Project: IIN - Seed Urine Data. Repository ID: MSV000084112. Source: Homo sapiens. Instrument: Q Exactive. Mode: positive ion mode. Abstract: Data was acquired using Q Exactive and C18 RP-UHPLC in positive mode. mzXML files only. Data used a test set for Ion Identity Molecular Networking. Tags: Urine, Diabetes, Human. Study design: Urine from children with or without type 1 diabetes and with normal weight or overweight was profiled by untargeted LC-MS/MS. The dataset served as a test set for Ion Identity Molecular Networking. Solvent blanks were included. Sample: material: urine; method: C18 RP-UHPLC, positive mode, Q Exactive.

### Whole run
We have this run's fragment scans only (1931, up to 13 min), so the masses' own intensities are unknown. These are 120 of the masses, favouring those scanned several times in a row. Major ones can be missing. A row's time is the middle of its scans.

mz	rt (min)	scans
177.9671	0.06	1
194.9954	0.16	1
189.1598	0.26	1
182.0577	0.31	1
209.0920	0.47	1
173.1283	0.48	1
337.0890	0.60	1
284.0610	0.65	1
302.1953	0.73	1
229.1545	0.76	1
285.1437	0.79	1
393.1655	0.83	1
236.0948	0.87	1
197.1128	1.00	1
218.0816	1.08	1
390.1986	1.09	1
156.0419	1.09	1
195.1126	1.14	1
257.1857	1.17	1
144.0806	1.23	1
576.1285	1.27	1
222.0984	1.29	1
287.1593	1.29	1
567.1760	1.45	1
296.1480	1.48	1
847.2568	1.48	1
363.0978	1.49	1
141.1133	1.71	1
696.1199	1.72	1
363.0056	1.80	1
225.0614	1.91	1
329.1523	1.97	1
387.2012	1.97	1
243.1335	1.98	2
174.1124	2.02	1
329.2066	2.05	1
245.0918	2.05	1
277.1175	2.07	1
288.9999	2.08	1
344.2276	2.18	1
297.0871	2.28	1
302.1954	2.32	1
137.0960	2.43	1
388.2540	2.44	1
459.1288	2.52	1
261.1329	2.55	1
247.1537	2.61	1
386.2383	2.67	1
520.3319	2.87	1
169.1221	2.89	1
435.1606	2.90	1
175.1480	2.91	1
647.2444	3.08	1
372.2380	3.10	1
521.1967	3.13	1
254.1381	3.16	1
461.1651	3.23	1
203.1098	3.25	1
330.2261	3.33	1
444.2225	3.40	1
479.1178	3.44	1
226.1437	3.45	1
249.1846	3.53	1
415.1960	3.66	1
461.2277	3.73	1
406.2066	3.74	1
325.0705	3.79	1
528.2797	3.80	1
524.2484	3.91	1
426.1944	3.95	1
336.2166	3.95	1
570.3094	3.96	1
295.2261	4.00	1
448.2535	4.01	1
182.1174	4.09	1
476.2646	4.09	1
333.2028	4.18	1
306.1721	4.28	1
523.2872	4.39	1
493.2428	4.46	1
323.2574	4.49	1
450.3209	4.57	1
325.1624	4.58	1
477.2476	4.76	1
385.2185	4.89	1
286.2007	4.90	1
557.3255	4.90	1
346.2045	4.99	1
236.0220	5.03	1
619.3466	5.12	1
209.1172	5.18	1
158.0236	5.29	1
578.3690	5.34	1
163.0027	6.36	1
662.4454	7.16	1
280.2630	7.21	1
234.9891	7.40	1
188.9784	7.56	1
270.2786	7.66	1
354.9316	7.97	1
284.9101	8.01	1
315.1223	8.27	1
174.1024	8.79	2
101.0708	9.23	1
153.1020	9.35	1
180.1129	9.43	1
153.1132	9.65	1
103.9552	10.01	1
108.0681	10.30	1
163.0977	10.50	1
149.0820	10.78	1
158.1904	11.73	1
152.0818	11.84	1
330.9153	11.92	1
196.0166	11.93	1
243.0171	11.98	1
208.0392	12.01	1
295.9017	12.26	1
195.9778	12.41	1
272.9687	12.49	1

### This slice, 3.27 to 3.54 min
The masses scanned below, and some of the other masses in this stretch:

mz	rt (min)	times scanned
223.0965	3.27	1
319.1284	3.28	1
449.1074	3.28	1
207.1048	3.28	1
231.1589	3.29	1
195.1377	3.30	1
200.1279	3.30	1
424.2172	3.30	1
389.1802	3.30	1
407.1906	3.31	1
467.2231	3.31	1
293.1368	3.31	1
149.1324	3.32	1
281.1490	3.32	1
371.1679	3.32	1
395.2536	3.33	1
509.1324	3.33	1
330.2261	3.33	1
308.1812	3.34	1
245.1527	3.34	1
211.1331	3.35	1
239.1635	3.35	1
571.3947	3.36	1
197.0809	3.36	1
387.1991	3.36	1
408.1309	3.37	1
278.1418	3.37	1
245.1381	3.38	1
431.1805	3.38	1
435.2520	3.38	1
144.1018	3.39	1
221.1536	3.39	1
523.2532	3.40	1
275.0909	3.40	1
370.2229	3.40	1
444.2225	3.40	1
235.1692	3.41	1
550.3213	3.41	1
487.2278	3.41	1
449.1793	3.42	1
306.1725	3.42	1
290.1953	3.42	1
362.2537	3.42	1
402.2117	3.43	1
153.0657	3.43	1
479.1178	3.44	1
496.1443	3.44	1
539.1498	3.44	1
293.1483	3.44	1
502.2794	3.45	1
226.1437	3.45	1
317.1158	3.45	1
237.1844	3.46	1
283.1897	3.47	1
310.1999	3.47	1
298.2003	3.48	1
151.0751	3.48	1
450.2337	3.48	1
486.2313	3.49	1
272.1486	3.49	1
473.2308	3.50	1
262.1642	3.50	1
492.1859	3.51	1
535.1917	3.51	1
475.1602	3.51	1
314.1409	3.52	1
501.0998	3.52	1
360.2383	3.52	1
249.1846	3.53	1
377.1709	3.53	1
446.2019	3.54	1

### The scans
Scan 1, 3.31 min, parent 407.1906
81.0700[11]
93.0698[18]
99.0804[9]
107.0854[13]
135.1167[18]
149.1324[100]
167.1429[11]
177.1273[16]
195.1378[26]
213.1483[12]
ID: Ion formula C18H31O10+; adduct and structure open. Confidence 0.99.
Peak assignments: 213.1483 C12H21O3+ (C6H10O7 lost); 195.1378 C12H19O2+; 177.1273 C12H17O+; 167.1429 C11H19O+; 149.1324 C11H17+; 135.1167 C10H15+; 107.0854 C8H11+; 99.0804 C6H11O+; 93.0698 C7H9+; 81.0700 C6H9+

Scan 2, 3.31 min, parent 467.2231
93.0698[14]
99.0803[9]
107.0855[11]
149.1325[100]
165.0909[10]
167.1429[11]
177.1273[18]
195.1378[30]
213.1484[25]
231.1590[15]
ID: Tentative composition C19H35N2O11+. Confidence 0.77.
Peak assignments: 231.1590 C12H23O4+; 213.1484 C12H21O3+; 195.1378 C12H19O2+; 177.1273 C12H17O+; 167.1429 C11H19O+; 165.0909 C10H13O2+; 149.1325 C11H17+; 107.0855 C8H11+; 99.0803 C6H11O+; 93.0698 C7H9+

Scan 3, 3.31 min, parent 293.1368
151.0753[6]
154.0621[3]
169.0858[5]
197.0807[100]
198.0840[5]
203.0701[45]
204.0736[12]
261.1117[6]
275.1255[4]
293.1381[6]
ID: Candidate ion formulas, none certain: C16H21O5+ 0.67. Top candidate: [M+H]+ of C16H20O5. Under C16H21O5+: assigned ions: 261.1117 C15H17O4+, 203.0701 C12H11O3+, 197.0807 C10H13O4+, 169.0858 C9H13O3+, 151.0753 C9H11O2+.

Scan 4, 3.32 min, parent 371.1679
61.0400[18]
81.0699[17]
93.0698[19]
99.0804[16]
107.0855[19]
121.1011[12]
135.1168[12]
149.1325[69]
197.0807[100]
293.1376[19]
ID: Tentative composition C18H27O8+. Another ion of the same compound would help confirm this. Confidence 0.66.
Peak assignments: 293.1376 C16H21O5+ (C2H6O3 lost); 197.0807 C10H13O4+ (C8H14O4 lost); 149.1325 C11H17+; 135.1168 C10H15+; 121.1011 C9H13+; 107.0855 C8H11+; 99.0804 C6H11O+; 93.0698 C7H9+; 81.0699 C6H9+

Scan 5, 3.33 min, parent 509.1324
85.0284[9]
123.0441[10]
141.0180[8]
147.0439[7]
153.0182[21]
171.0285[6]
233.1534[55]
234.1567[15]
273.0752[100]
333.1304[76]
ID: By mass alone: 123.0441 C7H7O2+, 85.0284 C4H5O2+. Candidate ion formulas, none certain: C22H26N2O10P+ 0.10.

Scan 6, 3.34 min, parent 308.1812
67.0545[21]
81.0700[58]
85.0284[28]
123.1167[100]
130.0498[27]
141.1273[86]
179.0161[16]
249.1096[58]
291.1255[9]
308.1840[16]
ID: By mass alone: 141.1273 C9H17O+, 130.0498 C5H8NO3+, 123.1167 C9H15+, 85.0284 C4H5O2+, 81.0700 C6H9+, 67.0545 C5H7+.

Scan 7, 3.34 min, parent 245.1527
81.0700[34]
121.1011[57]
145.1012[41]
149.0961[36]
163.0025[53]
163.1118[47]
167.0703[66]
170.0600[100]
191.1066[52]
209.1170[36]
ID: Tentative composition C16H21O2+. Another ion of the same compound would help confirm this. Confidence 0.85.
Peak assignments: 191.1066 C12H15O2+ (C4H6 lost); 163.1118 C11H15O+ (C5H6O lost); 149.0961 C10H13O+ (C6H8O lost); 145.1012 C11H13+ (C5H8O2 lost); 121.1011 C9H13+ (C7H8O2 lost); 81.0700 C6H9+ (C10H12O2 lost)

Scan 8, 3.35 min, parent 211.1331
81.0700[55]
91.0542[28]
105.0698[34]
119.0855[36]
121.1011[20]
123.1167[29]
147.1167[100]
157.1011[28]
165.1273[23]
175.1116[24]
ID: Losses from the precursor: 2 H2O to 175.1116, CH2O2 to 165.1273, 3 H2O to 157.1011, CH2O2 + H2O to 147.1167. By mass alone: 165.1273 C11H17O+, 147.1167 C11H15+, 123.1167 C9H15+, 121.1011 C9H13+, 119.0855 C9H11+, 105.0698 C8H9+, 91.0542 C7H7+, 81.0700 C6H9+.

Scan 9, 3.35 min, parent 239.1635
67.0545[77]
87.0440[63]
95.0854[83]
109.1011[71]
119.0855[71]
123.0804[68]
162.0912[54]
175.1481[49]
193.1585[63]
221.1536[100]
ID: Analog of 1-methyl-4-(6-methylhept-5-en-2-yl)-2,3-dioxabicyclo[2.2.2]oct-5-ene (CC(C)=CCCC(C)C12C=CC(C)(CC1)OO2); mass difference +1.9793, +O -CH2. Likely C14H22O3, observed as [M+H]+. The scaffold is a hypothesis.
Peak assignments: 221.1536 C14H21O2+ (H2O lost); 193.1585 C13H21O+ (CH2O2 lost); 175.1481 C13H19+ (CH2O2 + H2O lost); 123.0804 C8H11O+ (C6H12O2 lost); 119.0855 C9H11+ (C5H12O3 lost); 109.1011 C8H13+ (C6H10O3 lost); 95.0854 C7H11+ (C7H12O3 lost); 87.0440 C4H7O2+ (C10H16O lost); 67.0545 C5H7+ (C9H16O3 lost)

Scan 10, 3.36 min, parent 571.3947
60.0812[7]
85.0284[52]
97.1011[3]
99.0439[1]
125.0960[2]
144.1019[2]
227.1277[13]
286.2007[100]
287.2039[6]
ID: Ion formula C30H55N2O8+; adduct and structure open. Confidence 0.97. Likely class: Fatty Acyls.
Peak assignments: 286.2007 C15H28NO4+; 227.1277 C12H19O4+; 85.0284 C4H5O2+; 60.0812 C3H10N+

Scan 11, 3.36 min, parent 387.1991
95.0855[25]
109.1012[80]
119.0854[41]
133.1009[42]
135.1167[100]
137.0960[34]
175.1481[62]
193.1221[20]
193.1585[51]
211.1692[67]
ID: Likely formula C19H30O8 ([M+H]+, ion C19H31O8+). Confidence 0.94.
Peak assignments: 211.1692 C13H23O2+ (C6H8O6 lost); 193.1585 C13H21O+ (C6H10O7 lost); 193.1221 C12H17O2+ (C7H14O6 lost); 175.1481 C13H19+; 137.0960 C9H13O+; 135.1167 C10H15+; 133.1009 C10H13+; 119.0854 C9H11+; 109.1012 C8H13+; 95.0855 C7H11+

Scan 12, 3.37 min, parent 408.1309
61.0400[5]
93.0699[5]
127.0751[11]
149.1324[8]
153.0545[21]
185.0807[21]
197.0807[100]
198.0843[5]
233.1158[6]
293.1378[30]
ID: Tentative composition C16H26NO9S+. Confidence 0.56.
Peak assignments: 197.0807 C10H13O4+; 185.0807 C9H13O4+; 153.0545 C8H9O3+; 149.1324 C11H17+; 127.0751 C7H11O2+; 93.0699 C7H9+
Chance of each structure for C16H22O9S [M+NH4]+: COc1c(O)c(C)c(CC=C(C)CCC(=O)O)c(OS(=O)(=O)O)c1OC (0.11); not listed (0.89)

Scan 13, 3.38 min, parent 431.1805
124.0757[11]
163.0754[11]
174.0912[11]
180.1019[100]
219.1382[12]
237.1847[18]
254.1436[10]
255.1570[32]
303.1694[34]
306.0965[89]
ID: By mass alone: 124.0757 C7H10NO+.

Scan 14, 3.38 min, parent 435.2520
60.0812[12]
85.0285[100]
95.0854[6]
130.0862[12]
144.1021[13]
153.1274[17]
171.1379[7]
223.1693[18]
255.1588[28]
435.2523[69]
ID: Candidate ion formulas, none certain: C20H39N2O6S+ 0.60. Top candidate: [M+H]+ of C20H38N2O6S. Under C20H39N2O6S+: assigned product ions: 255.1588 C14H23O4+, 223.1693 C14H23O2+, 171.1379 C10H19O2+, 153.1274 C10H17O+, 144.1021 C7H14NO2+, 130.0862 C6H12NO2+, 95.0854 C7H11+, 85.0285 C4H5O2+, 60.0812 C3H10N+.

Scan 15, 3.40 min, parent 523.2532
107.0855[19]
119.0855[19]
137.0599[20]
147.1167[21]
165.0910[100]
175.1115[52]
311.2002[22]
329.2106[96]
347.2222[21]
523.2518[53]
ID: Likely formula C27H38O10 ([M+H]+, ion C27H39O10+). Confidence 0.86. Likely class: Steroids and steroid derivatives.
Peak assignments: 523.2518 C27H39O10+ (precursor); 347.2222 C21H31O4+ (C6H8O6 lost); 329.2106 C21H29O3+ (C6H10O7 lost); 311.2002 C21H27O2+; 175.1115 C12H15O+; 165.0910 C10H13O2+; 147.1167 C11H15+; 137.0599 C8H9O2+; 119.0855 C9H11+; 107.0855 C8H11+

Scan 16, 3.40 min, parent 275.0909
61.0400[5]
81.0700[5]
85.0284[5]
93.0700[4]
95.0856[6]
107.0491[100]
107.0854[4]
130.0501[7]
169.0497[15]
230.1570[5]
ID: Tentative composition C15H15O5+. Possibly formed in the source. Confidence 0.57.
Peak assignments: 169.0497 C8H9O4+ (C7H6O lost); 107.0491 C7H7O+ (C8H8O4 lost); 95.0856 C7H11+ (C8H4O5 lost); 85.0284 C4H5O2+ (C11H10O3 lost); 81.0700 C6H9+ (C9H6O5 lost)

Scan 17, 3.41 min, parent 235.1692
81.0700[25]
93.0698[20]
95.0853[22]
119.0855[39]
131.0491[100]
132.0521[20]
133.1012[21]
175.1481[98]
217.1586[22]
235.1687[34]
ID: Ion formula C15H23O2+; adduct and structure open. Confidence 1.00.
Peak assignments: 235.1687 C15H23O2+ (precursor); 217.1586 C15H21O+ (H2O lost); 175.1481 C13H19+ (C2H4O2 lost); 133.1012 C10H13+ (C5H10O2 lost); 119.0855 C9H11+ (C6H12O2 lost); 95.0853 C7H11+ (C8H12O2 lost); 93.0698 C7H9+ (C8H14O2 lost); 81.0700 C6H9+ (C9H14O2 lost)

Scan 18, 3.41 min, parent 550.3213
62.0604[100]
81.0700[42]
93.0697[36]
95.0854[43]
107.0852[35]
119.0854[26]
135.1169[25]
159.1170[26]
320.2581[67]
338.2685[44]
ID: Ion formula C26H48NO11+; adduct and structure open. Confidence 0.99.
Peak assignments: 338.2685 C20H36NO3+; 320.2581 C20H34NO2+; 159.1170 C12H15+; 135.1169 C10H15+; 119.0854 C9H11+; 107.0852 C8H11+; 95.0854 C7H11+; 93.0697 C7H9+; 81.0700 C6H9+; 62.0604 C2H8NO+

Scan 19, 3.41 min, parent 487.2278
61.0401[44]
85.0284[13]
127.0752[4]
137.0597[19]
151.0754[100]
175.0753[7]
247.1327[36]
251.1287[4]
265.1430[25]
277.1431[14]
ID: Candidate ion formulas, none certain: C22H35N2O10+ 0.57. Under C22H35N2O10+: assigned ions: 277.1431 C16H21O4+, 265.1430 C15H21O4+, 247.1327 C15H19O3+, 175.0753 C11H11O2+, 151.0754 C9H11O2+, 137.0597 C8H9O2+, 85.0284 C4H5O2+.

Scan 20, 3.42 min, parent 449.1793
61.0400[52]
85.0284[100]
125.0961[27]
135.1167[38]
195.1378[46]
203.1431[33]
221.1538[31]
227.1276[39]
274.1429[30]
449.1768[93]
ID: Likely formula C21H30O9 ([M+Na]+, ion C21H30NaO9+). Another ion of the same compound would help confirm this. Confidence 0.84.
Peak assignments: 449.1768 C21H30NaO9+ (precursor); 227.1276 C12H19O4+; 221.1538 C14H21O2+; 203.1431 C14H19O+; 195.1378 C12H19O2+; 135.1167 C10H15+; 125.0961 C8H13O+; 85.0284 C4H5O2+

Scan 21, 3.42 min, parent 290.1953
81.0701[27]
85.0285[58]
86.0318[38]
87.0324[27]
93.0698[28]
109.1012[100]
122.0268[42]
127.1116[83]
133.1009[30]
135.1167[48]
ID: Lipid: CAR 7:0;O (C14H27NO5, [M+H]+).
Peak assignments: 135.1167 C10H15+; 133.1009 C10H13+; 127.1116 C8H15O+ (C6H13NO4 lost); 109.1012 C8H13+ (C6H15NO5 lost); 93.0698 C7H9+; 85.0285 C4H5O2+; 81.0701 C6H9+

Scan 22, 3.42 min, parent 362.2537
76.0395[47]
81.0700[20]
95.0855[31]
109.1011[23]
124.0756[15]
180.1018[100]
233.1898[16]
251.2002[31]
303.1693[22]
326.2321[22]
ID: Likely formula C18H35NO6 ([M+H]+, ion C18H36NO6+). Confidence 0.92.
Peak assignments: 326.2321 C18H32NO4+ (2 H2O lost); 251.2002 C16H27O2+; 233.1898 C16H25O+; 180.1018 C10H14NO2+; 124.0756 C7H10NO+; 109.1011 C8H13+; 95.0855 C7H11+; 81.0700 C6H9+; 76.0395 C2H6NO2+
Chance of each structure for C18H35NO6 [M+H]+: O=C(O)CNC(=O)CCCCCCCC(O)C(O)CCCCCCO (in silico) (0.15); not listed (0.85)

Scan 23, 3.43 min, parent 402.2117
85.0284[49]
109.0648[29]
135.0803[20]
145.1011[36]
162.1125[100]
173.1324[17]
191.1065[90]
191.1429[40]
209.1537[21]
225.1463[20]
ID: Ion formula C19H32NO8+; adduct and structure open. Confidence 0.99.
Peak assignments: 209.1537 C13H21O2+ (C6H11NO6 lost); 191.1429 C13H19O+; 191.1065 C12H15O2+; 173.1324 C13H17+; 162.1125 C7H16NO3+; 145.1011 C11H13+; 135.0803 C9H11O+; 109.0648 C7H9O+; 85.0284 C4H5O2+

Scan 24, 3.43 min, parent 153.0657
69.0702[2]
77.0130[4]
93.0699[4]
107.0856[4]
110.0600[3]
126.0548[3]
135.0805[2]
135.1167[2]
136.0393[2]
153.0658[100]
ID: Tentatively N1-Methyl-2-pyridone-5-carboxamide, Cn1cc(C(N)=O)ccc1=O (C7H8N2O2, [M+H]+). Confidence 0.65.
Peak assignments: 153.0658 C7H9N2O2+ (precursor); 136.0393 C7H6NO2+ (NH3 lost); 126.0548 C6H8NO2+ (HCN lost); 110.0600 C6H8NO+ (HNCO lost); 77.0130 C4HN2+ (C3H8O2 lost); 69.0702 C5H9+ (C2N2O2 lost)
Chance of each structure for C7H8N2O2 [M+H]+: N1-Methyl-2-pyridone-5-carboxamide, Cn1cc(C(N)=O)ccc1=O (0.65); 4-hydroxy-3-methanimidoyl-1-methylpyridin-2-one, Cn1ccc(O)c(C=N)c1=O (0.05); not listed (0.30)

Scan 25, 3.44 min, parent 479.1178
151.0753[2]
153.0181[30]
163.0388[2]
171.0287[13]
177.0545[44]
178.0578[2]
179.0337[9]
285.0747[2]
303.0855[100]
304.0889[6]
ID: Ion formula C22H23O12+; adduct and structure open. Confidence 1.00. Likely class: Flavonoids.
Peak assignments: 303.0855 C16H15O6+ (C6H8O6 lost); 179.0337 C9H7O4+; 177.0545 C10H9O3+; 171.0287 C7H7O5+; 153.0181 C7H5O4+

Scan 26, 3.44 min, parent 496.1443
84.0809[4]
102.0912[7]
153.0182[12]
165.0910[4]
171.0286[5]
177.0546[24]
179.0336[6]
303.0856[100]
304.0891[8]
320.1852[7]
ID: Ion formula C22H26NO12+; adduct and structure open. Confidence 1.00. Likely class: Flavonoids.
Peak assignments: 303.0856 C16H15O6+ (C6H11NO6 lost); 179.0336 C9H7O4+; 177.0546 C10H9O3+; 171.0286 C7H7O5+; 153.0182 C7H5O4+

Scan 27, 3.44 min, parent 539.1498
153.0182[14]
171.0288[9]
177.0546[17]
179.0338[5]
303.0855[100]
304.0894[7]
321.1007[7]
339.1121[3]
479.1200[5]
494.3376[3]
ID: Candidate ion formulas, none certain: C23H27N2O13+ 0.86. Under C23H27N2O13+: fragments: 479.1200 C22H23O12+, 303.0855 C16H15O6+, 179.0338 C9H7O4+, 177.0546 C10H9O3+, 171.0288 C7H7O5+, 153.0182 C7H5O4+.

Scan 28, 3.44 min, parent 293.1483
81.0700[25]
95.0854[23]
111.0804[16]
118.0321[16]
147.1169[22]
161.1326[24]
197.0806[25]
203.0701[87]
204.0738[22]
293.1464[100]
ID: Likely formula C13H22N2O4 ([M+Na]+, ion C13H22N2NaO4+). A better scan would help confirm this. Confidence 0.71.
Peak assignments: 293.1464 C13H22N2NaO4+ (precursor); 197.0806 C10H13O4+ (C3H9N2Na lost); 161.1326 C12H17+ (CH5N2NaO4 lost); 147.1169 C11H15+ (C2H7N2NaO4 lost); 111.0804 C7H11O+ (C6H11N2NaO3 lost); 95.0854 C7H11+ (C6H11N2NaO4 lost); 81.0700 C6H9+

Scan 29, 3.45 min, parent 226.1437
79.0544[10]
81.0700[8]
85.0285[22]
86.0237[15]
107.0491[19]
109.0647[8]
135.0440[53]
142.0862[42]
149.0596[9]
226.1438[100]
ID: Ion formula C12H20NO3+; adduct and structure open. Confidence 0.99.
Peak assignments: 226.1438 C12H20NO3+ (precursor); 149.0596 C9H9O2+; 142.0862 C7H12NO2+ (C5H8O lost); 109.0647 C7H9O+ (C5H11NO2 lost); 107.0491 C7H7O+ (C5H13NO2 lost); 86.0237 C3H4NO2+ (C9H16O lost); 85.0285 C4H5O2+ (C8H15NO lost); 81.0700 C6H9+ (C6H11NO3 lost); 79.0544 C6H7+ (C6H13NO3 lost)

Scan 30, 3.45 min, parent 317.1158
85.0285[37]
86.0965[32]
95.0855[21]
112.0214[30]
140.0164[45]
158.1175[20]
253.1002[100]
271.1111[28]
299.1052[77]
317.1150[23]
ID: Tentative composition C13H21N2O5S+. Confidence 0.84.
Peak assignments: 317.1150 C13H21N2O5S+ (precursor); 299.1052 C13H19N2O4S+ (H2O lost); 271.1111 C12H19N2O3S+ (CH2O2 lost); 253.1002 C12H17N2O2S+ (CH2O2 + H2O lost); 158.1175 C8H16NO2+ (C5H5NO3S lost); 140.0164 C6H6NOS+ (C7H15NO4 lost); 112.0214 C5H6NS+; 95.0855 C7H11+; 86.0965 C5H12N+; 85.0285 C4H5O2+

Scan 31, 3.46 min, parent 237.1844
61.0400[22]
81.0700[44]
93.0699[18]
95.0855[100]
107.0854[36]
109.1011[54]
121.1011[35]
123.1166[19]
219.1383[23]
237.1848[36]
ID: Ion formula C15H25O2+; adduct and structure open. Confidence 1.00.
Peak assignments: 237.1848 C15H25O2+ (precursor); 123.1166 C9H15+ (C6H10O2 lost); 121.1011 C9H13+ (C6H12O2 lost); 109.1011 C8H13+ (C7H12O2 lost); 107.0854 C8H11+ (C7H14O2 lost); 95.0855 C7H11+ (C8H14O2 lost); 93.0699 C7H9+ (C8H16O2 lost); 81.0700 C6H9+ (C9H16O2 lost)

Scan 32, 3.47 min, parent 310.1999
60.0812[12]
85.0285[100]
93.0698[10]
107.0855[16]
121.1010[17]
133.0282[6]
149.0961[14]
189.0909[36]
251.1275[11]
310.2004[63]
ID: [M+H]+ of CAR 10:3, C17H27NO4 (rule-based lipid annotation).
Peak assignments: 310.2004 C17H28NO4+ (precursor); 251.1275 C14H19O4+ (C3H9N lost); 149.0961 C10H13O+ (C7H15NO3 lost); 133.0282 C8H5O2+; 121.1010 C9H13+ (C8H15NO4 lost); 107.0855 C8H11+; 93.0698 C7H9+; 85.0285 C4H5O2+; 60.0812 C3H10N+

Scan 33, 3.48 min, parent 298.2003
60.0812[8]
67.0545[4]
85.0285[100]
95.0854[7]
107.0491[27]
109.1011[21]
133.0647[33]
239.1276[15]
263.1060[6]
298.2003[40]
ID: Lipid: CAR 9:2 (C16H27NO4, [M+H]+).
Peak assignments: 298.2003 C16H28NO4+ (precursor); 239.1276 C13H19O4+ (C3H9N lost); 133.0647 C9H9O+; 109.1011 C8H13+ (C8H15NO4 lost); 107.0491 C7H7O+ (C9H21NO3 lost); 95.0854 C7H11+; 85.0285 C4H5O2+; 67.0545 C5H7+; 60.0812 C3H10N+

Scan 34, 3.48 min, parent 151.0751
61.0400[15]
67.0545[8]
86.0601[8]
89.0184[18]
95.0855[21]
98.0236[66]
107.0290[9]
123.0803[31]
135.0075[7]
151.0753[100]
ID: Ion formula C9H11O2+; adduct and structure open.

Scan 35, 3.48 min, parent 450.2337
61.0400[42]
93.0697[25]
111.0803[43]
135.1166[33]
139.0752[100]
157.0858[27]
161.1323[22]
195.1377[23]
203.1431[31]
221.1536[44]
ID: Likely formula C20H32O10 ([M+NH4]+, ion C20H36NO10+). A better scan would help confirm this. Confidence 0.75.
Peak assignments: 221.1536 C14H21O2+; 203.1431 C14H19O+; 195.1377 C12H19O2+; 161.1323 C12H17+; 157.0858 C8H13O3+; 139.0752 C8H11O2+; 135.1166 C10H15+; 111.0803 C7H11O+; 93.0697 C7H9+

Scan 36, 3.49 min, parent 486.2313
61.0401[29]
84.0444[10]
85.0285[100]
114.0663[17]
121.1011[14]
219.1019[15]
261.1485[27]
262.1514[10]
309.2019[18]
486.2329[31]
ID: Likely formula C23H35NO10 ([M+H]+, ion C23H36NO10+). A better scan would help confirm this. Confidence 0.80.
Peak assignments: 486.2329 C23H36NO10+ (precursor); 261.1485 C16H21O3+; 219.1019 C13H15O3+; 121.1011 C9H13+; 85.0285 C4H5O2+; 84.0444 C4H6NO+

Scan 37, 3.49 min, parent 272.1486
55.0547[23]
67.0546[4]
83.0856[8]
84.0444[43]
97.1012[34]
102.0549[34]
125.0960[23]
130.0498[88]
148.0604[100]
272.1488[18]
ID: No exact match. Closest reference: 3-hydroxylauroyl glutamic acid, CCCCCCCCCC(O)CC(=O)NC(CCC(=O)O)C(=O)O ([M+H-H2O]+ 328.2118), shifted by -56.0626 (-C4H8). Ion formula C13H22NO5+.
Peak assignments: 272.1488 C13H22NO5+ (precursor); 148.0604 C5H10NO4+ (C8H12O lost); 130.0498 C5H8NO3+ (C8H14O2 lost); 125.0960 C8H13O+ (C5H9NO4 lost); 102.0549 C4H8NO2+ (C9H14O3 lost); 97.1012 C7H13+ (C6H9NO5 lost); 84.0444 C4H6NO+ (C9H16O4 lost); 83.0856 C6H11+ (C7H11NO5 lost); 67.0546 C5H7+; 55.0547 C4H7+

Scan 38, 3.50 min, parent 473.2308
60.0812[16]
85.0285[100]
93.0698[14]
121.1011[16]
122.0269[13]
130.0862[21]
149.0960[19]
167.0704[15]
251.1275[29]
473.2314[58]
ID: Tentative composition C22H37N2O7S+. Confidence 0.78.
Peak assignments: 473.2314 C22H37N2O7S+ (precursor); 251.1275 C14H19O4+; 167.0704 C9H11O3+; 149.0960 C10H13O+; 130.0862 C6H12NO2+; 122.0269 C3H8NO2S+; 121.1011 C9H13+; 93.0698 C7H9+; 85.0285 C4H5O2+; 60.0812 C3H10N+
Chance of each structure for C22H36N2O7S [M+H]+: CCC=CCC=CC(CC(=O)OC(CC(=O)[O-])C[N+](C)(C)C)SCC(NC(C)=O)C(=O)O (in silico) (0.13); not listed (0.87)

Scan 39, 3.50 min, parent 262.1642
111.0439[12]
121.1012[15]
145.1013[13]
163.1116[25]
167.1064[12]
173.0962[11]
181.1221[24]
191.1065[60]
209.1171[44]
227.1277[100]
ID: Likely formula C12H20O5 ([M+NH4]+, ion C12H24NO5+). Confidence 0.99.
Peak assignments: 227.1277 C12H19O4+ (H2O + NH3 lost); 209.1171 C12H17O3+ (2 H2O + NH3 lost); 191.1065 C12H15O2+; 181.1221 C11H17O2+; 173.0962 C12H13O+; 167.1064 C10H15O2+; 163.1116 C11H15O+; 145.1013 C11H13+; 121.1012 C9H13+; 111.0439 C6H7O2+

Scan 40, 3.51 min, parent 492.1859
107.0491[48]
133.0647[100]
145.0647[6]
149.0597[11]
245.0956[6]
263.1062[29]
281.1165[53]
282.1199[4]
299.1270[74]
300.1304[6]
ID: Tentatively Enterolactone 3''-glucuronide, O=C1OCC(Cc2cccc(OC3OC(C(=O)O)C(O)C(O)C3O)c2)C1Cc1cccc(O)c1 or a related isomer (C24H26O10, [M+NH4]+). Confidence 0.52. Likely class: Lignan glycosides.
Peak assignments: 299.1270 C18H19O4+ (C6H11NO6 lost); 281.1165 C18H17O3+; 263.1062 C18H15O2+; 245.0956 C18H13O+; 149.0597 C9H9O2+; 145.0647 C10H9O+; 133.0647 C9H9O+; 107.0491 C7H7O+
Chance of each structure for C24H26O10 [M+NH4]+: Enterolactone 3''-glucuronide, O=C1OCC(Cc2cccc(OC3OC(C(=O)O)C(O)C(O)C3O)c2)C1Cc1cccc(O)c1 (0.26); Enterolactone 3'-glucuronide, O=C1OCC(Cc2cccc(O)c2)C1Cc1cccc(OC2OC(C(=O)O)C(O)C(O)C2O)c1 (0.24); not listed (0.50)

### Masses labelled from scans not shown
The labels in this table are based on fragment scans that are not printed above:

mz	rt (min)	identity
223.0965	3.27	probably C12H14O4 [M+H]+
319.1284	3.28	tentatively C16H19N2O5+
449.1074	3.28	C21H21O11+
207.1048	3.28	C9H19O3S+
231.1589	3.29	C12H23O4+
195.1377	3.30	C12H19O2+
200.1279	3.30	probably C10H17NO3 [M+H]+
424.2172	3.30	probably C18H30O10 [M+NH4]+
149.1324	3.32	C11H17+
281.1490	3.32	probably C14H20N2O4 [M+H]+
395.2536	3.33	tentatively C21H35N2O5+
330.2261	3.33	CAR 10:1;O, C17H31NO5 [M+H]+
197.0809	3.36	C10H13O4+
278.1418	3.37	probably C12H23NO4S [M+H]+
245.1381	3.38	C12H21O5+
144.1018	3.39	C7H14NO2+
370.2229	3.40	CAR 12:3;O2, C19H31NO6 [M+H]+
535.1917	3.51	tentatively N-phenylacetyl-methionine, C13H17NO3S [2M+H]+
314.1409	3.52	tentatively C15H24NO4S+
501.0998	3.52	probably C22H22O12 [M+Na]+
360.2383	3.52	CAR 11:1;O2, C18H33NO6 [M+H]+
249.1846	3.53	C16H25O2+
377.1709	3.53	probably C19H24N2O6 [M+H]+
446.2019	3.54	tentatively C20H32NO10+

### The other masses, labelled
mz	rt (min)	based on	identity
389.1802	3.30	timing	probably [M+H-H2O]+ of the molecule that gives 424.2172 (C18H30O10)
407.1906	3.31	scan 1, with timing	probably [M+H]+ of the molecule that gives 424.2172 (C18H30O10)
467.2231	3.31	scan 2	tentatively C19H35N2O11+
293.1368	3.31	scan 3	unlabelled
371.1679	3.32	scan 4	tentatively C18H27O8+
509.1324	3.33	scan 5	unlabelled
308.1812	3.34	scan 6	unlabelled
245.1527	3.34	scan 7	tentatively C16H21O2+
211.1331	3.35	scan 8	unlabelled
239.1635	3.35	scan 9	probably C14H22O3 [M+H]+
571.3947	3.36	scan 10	C30H55N2O8+
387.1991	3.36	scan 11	probably C19H30O8 [M+H]+
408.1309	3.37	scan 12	tentatively C16H26NO9S+
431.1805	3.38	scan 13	unlabelled
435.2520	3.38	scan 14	unlabelled
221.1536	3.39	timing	probably [M+H-H2O]+ of the molecule that gives 239.1635 (C14H22O3)
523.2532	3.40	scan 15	probably C27H38O10 [M+H]+
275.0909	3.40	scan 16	tentatively C15H15O5+
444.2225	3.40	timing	probably [M+NH4]+ of the molecule that gives 449.1793 (C21H30O9)
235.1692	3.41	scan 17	C15H23O2+
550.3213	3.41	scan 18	C26H48NO11+
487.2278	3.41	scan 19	unlabelled
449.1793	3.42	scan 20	probably C21H30O9 [M+Na]+
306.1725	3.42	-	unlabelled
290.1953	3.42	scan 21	CAR 7:0;O, C14H27NO5 [M+H]+
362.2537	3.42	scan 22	probably C18H35NO6 [M+H]+
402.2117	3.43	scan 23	C19H32NO8+
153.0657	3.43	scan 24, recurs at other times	tentatively N1-Methyl-2-pyridone-5-carboxamide, C7H8N2O2 [M+H]+ (perhaps background, or a peak's tail)
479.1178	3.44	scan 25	C22H23O12+
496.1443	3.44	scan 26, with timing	probably [M+NH4]+ of the molecule that gives 501.0998 (C22H22O12)
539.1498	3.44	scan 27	unlabelled
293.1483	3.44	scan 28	probably C13H22N2O4 [M+Na]+
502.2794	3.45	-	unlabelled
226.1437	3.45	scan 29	C12H20NO3+
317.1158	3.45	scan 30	tentatively C13H21N2O5S+
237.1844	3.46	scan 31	C15H25O2+
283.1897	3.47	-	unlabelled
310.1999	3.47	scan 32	CAR 10:3, C17H27NO4 [M+H]+
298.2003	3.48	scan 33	CAR 9:2, C16H27NO4 [M+H]+
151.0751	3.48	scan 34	probably C9H11O2+
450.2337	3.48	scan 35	probably C20H32O10 [M+NH4]+
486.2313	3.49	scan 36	probably C23H35NO10 [M+H]+
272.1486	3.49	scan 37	C13H22NO5+
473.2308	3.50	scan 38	tentatively C22H37N2O7S+
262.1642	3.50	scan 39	probably C12H20O5 [M+NH4]+
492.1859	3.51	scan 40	tentatively Enterolactone 3''-glucuronide or an isomer, C24H26O10 [M+NH4]+
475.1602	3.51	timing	probably [M+H]+ of the molecule that gives 492.1859 (tentatively Enterolactone 3''-glucuronide or an isomer)

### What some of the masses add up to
- At 3.30 min, 3 masses probably come from one molecule, C18H30O10: 424.2172 [M+NH4]+, 407.1906 [M+H]+ and 389.1802 [M+H-H2O]+.
- At 3.35 min, 2 masses probably come from one molecule, C14H22O3: 239.1635 [M+H]+ and 221.1536 [M+H-H2O]+.
- At 3.42 min, 2 masses probably come from one molecule, C21H30O9: 449.1793 [M+Na]+ and 444.2225 [M+NH4]+.
- At 3.51 min, 2 masses probably come from one molecule, tentatively Enterolactone 3''-glucuronide or an isomer (C24H26O10): 492.1859 [M+NH4]+ and 475.1602 [M+H]+.
- At 3.52 min, 2 masses probably come from one molecule, C22H22O12: 501.0998 [M+Na]+ and 496.1443 [M+NH4]+.